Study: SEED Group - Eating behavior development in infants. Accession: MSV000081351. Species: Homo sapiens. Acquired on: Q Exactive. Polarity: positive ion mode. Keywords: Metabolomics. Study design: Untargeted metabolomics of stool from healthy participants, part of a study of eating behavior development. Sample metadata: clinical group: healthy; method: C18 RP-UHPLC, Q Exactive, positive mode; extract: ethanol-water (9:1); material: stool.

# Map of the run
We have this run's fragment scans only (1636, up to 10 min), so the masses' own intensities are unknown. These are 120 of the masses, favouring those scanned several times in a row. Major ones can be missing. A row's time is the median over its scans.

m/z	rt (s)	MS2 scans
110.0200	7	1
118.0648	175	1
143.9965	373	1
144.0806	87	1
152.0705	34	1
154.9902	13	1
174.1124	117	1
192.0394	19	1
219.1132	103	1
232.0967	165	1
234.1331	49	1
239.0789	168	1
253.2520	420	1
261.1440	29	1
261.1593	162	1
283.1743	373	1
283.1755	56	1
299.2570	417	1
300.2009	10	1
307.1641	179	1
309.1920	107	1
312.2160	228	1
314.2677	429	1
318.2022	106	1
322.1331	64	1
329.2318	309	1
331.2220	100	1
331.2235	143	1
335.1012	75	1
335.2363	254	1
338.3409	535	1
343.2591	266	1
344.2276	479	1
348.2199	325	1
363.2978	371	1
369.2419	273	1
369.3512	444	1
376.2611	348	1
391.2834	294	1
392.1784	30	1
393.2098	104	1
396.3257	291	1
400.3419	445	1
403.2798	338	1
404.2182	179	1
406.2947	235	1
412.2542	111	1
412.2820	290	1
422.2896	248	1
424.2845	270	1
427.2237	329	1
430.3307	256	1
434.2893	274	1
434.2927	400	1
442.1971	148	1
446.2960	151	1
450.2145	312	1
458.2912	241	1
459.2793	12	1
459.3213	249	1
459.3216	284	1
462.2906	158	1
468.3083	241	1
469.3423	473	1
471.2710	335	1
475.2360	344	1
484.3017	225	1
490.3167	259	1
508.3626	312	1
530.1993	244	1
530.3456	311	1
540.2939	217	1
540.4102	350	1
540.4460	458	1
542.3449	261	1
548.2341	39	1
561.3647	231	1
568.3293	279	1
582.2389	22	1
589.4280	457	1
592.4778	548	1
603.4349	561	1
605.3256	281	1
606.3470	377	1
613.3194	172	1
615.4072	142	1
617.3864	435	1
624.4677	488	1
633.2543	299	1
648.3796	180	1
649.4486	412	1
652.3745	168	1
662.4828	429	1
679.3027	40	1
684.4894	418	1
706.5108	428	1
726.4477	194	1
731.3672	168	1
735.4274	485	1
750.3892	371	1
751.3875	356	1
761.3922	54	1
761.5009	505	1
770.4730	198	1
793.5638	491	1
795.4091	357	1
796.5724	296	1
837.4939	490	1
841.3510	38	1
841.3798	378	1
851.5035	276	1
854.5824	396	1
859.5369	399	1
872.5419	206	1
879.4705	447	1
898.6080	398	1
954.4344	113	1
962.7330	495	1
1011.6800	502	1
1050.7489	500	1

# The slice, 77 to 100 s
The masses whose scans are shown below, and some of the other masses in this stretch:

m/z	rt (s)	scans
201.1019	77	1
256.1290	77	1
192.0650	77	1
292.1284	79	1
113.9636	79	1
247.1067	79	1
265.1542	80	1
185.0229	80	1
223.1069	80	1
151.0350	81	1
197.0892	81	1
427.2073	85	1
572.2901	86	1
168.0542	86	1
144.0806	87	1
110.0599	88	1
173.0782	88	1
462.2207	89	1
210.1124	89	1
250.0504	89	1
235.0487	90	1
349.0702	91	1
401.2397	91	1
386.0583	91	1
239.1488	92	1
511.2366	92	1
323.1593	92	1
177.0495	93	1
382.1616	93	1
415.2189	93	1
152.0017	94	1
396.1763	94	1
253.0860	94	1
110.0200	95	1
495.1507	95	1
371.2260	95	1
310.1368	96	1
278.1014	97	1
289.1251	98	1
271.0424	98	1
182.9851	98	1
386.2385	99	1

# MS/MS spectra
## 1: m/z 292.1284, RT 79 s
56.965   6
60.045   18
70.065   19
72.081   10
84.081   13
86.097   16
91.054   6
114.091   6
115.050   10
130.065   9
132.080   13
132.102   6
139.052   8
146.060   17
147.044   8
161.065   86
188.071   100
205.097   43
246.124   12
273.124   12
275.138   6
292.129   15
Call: Neutral losses: CH2O2 to 246.124. Peaks explained: 205.097 C11H13N2O2+, 188.071 C11H10NO2+, 70.065 C4H8N+, 60.045 C2H6NO+. [M+H]+ of C14H17N3O4; a weak lead is NC(CO)C(=O)NC(Cc1c[nH]c2ccccc12)C(=O)O or something close to it. Class: Carboxylic acids and derivatives.

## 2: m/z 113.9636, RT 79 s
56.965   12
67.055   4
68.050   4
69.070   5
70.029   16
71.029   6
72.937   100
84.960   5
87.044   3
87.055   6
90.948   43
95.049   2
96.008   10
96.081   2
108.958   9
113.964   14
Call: Likely iron adduct ion: FeC2H4NO+.

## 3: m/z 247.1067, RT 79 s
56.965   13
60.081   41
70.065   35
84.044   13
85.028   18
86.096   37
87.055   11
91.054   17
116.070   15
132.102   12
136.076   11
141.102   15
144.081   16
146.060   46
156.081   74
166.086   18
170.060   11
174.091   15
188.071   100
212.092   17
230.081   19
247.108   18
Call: Fragment formulas: 188.071 C11H10NO2+, 156.081 C11H10N+, 146.060 C9H8NO+. Ion C13H15N2O3+, likely [M+H]+ of C13H14N2O3; structure open.

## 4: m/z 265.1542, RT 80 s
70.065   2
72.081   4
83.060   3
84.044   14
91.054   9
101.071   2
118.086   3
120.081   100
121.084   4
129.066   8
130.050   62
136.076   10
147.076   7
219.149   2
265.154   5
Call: [M+H]+ of C14H20N2O3; a weak lead is Phenylalanylvaline, CC(C)C(NC(=O)C(N)Cc1ccccc1)C(=O)O or something close to it. Class: Carboxylic acids and derivatives.

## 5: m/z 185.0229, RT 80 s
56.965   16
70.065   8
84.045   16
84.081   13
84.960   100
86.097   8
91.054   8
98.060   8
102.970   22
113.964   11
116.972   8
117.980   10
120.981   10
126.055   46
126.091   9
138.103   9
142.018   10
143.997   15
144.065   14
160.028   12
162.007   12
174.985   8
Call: Likely calcium adduct ion: CaC5H9N2O3+. This scan alone may not settle the call.

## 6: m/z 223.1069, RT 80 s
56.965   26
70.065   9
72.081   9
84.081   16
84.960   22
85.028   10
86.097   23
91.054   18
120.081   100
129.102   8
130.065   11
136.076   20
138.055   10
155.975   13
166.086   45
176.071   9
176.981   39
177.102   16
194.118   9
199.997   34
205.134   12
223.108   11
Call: Neutral losses: CH2O2 to 177.102. Assigned ions: 166.086 C9H12NO2+, 120.081 C8H10N+, 86.097 C5H12N+. [M+H]+ of C11H14N2O3; a weak lead is Glycyl-phenylalanine, NCC(=O)NC(Cc1ccccc1)C(=O)O or something close to it. Class: Carboxylic acids and derivatives.

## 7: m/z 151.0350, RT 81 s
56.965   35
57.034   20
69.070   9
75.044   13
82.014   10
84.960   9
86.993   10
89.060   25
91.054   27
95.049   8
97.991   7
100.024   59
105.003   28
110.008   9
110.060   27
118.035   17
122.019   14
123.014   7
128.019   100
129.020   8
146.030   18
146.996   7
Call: Likely magnesium adduct ion: MgC5H7N2O2+. This scan alone may not settle the call.

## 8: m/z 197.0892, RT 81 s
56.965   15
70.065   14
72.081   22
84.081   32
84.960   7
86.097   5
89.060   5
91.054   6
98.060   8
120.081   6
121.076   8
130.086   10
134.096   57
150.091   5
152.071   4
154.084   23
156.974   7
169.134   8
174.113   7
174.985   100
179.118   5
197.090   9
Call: Neutral losses: HNCO to 154.084. The ion is C7H14N2NaO3+. This ion alone may not settle the call. Some main peaks are unassigned, so the spectrum may be mixed.

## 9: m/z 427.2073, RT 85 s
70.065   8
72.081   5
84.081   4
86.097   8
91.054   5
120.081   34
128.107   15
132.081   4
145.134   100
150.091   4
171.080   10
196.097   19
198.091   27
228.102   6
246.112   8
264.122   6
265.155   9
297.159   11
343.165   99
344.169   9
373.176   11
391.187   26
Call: Fragments: 343.165 C19H23N2O4+, 198.091 C13H12NO+, 145.134 C7H17N2O+, 120.081 C8H10N+. Ion C20H31N2O8+, likely [M+H]+ of C20H30N2O8; structure open. Class: Carboxylic acids and derivatives.
Possible structures for C20H30N2O8 [M+H]+ (probability):
CC(C)C(NC(=O)C(Cc1ccccc1)NCC(=O)C(O)C(O)C(O)CO)C(=O)O (in silico) (0.13)
not listed (0.87)

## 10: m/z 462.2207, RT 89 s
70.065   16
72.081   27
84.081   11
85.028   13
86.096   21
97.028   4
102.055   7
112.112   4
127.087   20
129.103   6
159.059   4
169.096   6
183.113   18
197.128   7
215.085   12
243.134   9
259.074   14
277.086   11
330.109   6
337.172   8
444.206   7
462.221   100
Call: Low-mass fragments fit 127.087 C6H11N2O+, 86.096 C5H12N+, 85.028 C4H5O2+, 72.081 C4H10N+, 70.065 C4H8N+. Commonly read as 86.096 (leucine or isoleucine immonium), 70.065 (proline immonium), though other structures fit. Candidate ion formulas, none certain: C19H28N9O5+, score 0.11.

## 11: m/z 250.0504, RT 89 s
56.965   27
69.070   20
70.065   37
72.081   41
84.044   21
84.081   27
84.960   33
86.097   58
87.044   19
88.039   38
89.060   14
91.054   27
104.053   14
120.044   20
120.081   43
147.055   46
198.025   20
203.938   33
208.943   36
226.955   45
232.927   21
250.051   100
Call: Ion C10H13NNaO3S+, likely [M+Na]+ of C10H13NO3S; structure open. This ion alone may not settle the call.

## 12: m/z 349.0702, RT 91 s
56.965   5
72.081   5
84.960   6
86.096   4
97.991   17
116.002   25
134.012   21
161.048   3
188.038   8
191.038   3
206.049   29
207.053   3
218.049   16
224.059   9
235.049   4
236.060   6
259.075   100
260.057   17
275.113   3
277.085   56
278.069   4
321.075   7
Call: Likely calcium adduct ion: CaC14H17N2O6+.

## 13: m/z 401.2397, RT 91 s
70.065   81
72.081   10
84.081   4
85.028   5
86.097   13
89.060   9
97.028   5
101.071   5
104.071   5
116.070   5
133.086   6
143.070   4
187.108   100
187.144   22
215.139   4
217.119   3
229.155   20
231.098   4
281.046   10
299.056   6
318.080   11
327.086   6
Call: Peaks explained: 187.108 C8H15N2O3+, 70.065 C4H8N+. Ion C18H33N4O6+, likely [M+H]+ of C18H32N4O6; structure open.

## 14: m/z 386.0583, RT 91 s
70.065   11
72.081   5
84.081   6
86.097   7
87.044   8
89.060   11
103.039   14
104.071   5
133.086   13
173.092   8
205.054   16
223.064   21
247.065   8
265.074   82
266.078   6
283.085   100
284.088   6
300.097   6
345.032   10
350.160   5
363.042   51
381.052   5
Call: Low-mass fragments fit 173.092 C7H13N2O3+, 103.039 C4H7O3+, 89.060 C4H9O2+, 87.044 C4H7O2+, 70.065 C4H8N+.

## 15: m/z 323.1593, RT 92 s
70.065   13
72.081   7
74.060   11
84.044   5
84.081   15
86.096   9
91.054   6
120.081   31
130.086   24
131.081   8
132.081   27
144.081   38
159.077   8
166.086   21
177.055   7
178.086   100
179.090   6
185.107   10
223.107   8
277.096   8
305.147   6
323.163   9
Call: Fragments: 178.086 C10H12NO2+, 166.086 C9H12NO2+, 144.081 C10H10N+, 132.081 C9H10N+, 130.086 C6H12NO2+, 120.081 C8H10N+. Ion C16H23N2O5+, likely [M+H]+ of C16H22N2O5; structure open. Class: Carboxylic acids and derivatives.

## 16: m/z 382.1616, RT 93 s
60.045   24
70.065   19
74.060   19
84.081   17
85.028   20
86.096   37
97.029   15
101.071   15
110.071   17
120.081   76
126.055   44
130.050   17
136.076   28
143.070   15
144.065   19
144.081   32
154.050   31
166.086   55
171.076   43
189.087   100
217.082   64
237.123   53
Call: Peaks explained: 217.082 C8H13N2O5+, 189.087 C7H13N2O4+, 166.086 C9H12NO2+, 120.081 C8H10N+. Ion C17H24N3O7+, likely [M+H]+ of C17H23N3O7; structure open.
Possible structures for C17H23N3O7 [M+H]+ (probability):
Thr-Asp-Phe, CC(O)C(N)C(=O)NC(CC(=O)O)C(=O)NC(Cc1ccccc1)C(=O)O (0.11)
Asp-Thr-Phe, CC(O)C(NC(=O)C(N)CC(=O)O)C(=O)NC(Cc1ccccc1)C(=O)O (0.07)
Glu-Ser-Phe, NC(CCC(=O)O)C(=O)NC(CO)C(=O)NC(Cc1ccccc1)C(=O)O (0.03)
not listed (0.79)

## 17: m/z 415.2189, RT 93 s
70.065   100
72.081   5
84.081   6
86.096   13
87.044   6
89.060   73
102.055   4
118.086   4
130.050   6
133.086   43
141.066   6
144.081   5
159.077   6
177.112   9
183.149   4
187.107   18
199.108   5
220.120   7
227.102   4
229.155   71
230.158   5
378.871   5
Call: Ion C18H31N4O7+, likely [M+H]+ of C18H30N4O7; structure open. This scan alone may not settle the call.

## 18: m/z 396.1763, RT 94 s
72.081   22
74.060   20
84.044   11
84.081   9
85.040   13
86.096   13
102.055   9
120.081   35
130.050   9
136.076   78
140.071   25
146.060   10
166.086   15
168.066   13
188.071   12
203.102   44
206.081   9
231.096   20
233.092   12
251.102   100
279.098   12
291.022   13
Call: Fragments: 251.102 C12H15N2O4+, 203.102 C8H15N2O4+, 136.076 C8H10NO+. [M+H]+ of C18H25N3O7; a weak lead is Asp-Tyr-Val, CC(C)C(NC(=O)C(Cc1ccc(O)cc1)NC(=O)C(N)CC(=O)O)C(=O)O or something close to it.

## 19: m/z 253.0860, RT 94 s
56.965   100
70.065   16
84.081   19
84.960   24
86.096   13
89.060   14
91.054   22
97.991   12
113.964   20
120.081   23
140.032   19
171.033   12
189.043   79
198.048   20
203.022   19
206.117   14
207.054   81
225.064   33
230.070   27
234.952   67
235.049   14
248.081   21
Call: Likely calcium adduct ion: CaC10H17N2O3+.

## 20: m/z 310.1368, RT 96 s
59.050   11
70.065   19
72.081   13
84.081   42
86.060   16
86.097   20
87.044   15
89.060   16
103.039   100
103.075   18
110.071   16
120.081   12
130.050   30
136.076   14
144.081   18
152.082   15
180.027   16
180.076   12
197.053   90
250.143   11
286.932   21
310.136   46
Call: Best ion formula, uncertain: C12H21N3NaO5+. This spectrum alone may not be enough to confirm it.

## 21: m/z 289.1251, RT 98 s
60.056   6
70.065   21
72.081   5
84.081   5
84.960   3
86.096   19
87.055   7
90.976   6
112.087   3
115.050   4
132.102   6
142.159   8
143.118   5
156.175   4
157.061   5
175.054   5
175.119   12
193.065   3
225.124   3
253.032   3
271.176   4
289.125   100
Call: Low-mass fragments fit 143.118 C7H15N2O+, 132.102 C6H14NO2+, 87.055 C3H7N2O+, 86.096 C5H12N+, 70.065 C4H8N+. Commonly read as 86.096 (leucine or isoleucine immonium), 70.065 (proline immonium), though other structures fit.

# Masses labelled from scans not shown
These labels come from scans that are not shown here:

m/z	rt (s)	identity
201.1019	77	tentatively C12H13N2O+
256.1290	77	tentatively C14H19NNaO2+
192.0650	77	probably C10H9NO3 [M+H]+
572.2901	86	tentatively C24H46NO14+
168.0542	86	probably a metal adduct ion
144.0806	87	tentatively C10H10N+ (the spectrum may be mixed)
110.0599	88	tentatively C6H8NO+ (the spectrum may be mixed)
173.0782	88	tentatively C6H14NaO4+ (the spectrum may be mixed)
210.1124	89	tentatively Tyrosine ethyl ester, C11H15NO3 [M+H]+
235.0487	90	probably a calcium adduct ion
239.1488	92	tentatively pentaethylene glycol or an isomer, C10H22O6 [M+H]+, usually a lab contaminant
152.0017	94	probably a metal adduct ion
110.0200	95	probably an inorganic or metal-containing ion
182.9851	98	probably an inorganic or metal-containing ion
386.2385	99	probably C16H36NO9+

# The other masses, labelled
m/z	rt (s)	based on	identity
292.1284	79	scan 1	tentatively NC(CO)C(=O)NC(Cc1c[nH]c2ccccc12)C(=O)O or an isomer, C14H17N3O4 [M+H]+
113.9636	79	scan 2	probably an iron adduct ion
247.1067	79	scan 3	probably C13H14N2O3 [M+H]+
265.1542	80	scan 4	tentatively Phenylalanylvaline or an isomer, C14H20N2O3 [M+H]+
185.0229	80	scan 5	probably a calcium adduct ion
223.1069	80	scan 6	tentatively Glycyl-phenylalanine or an isomer, C11H14N2O3 [M+H]+
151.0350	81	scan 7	probably a magnesium adduct ion
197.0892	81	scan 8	probably C7H14N2NaO3+ (the spectrum may be mixed)
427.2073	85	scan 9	probably C20H30N2O8 [M+H]+
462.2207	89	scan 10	unknown
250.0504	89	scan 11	probably C10H13NO3S [M+Na]+
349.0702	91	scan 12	probably a calcium adduct ion
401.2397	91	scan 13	probably C18H32N4O6 [M+H]+
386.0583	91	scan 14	unknown
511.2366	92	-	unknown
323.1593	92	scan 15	probably C16H22N2O5 [M+H]+
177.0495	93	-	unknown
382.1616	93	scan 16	probably C17H23N3O7 [M+H]+
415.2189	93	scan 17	probably C18H30N4O7 [M+H]+
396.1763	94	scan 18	tentatively Asp-Tyr-Val or an isomer, C18H25N3O7 [M+H]+
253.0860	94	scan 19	probably a calcium adduct ion
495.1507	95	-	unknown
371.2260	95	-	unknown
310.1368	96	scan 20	tentatively C12H21N3NaO5+
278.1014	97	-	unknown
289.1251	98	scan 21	unknown
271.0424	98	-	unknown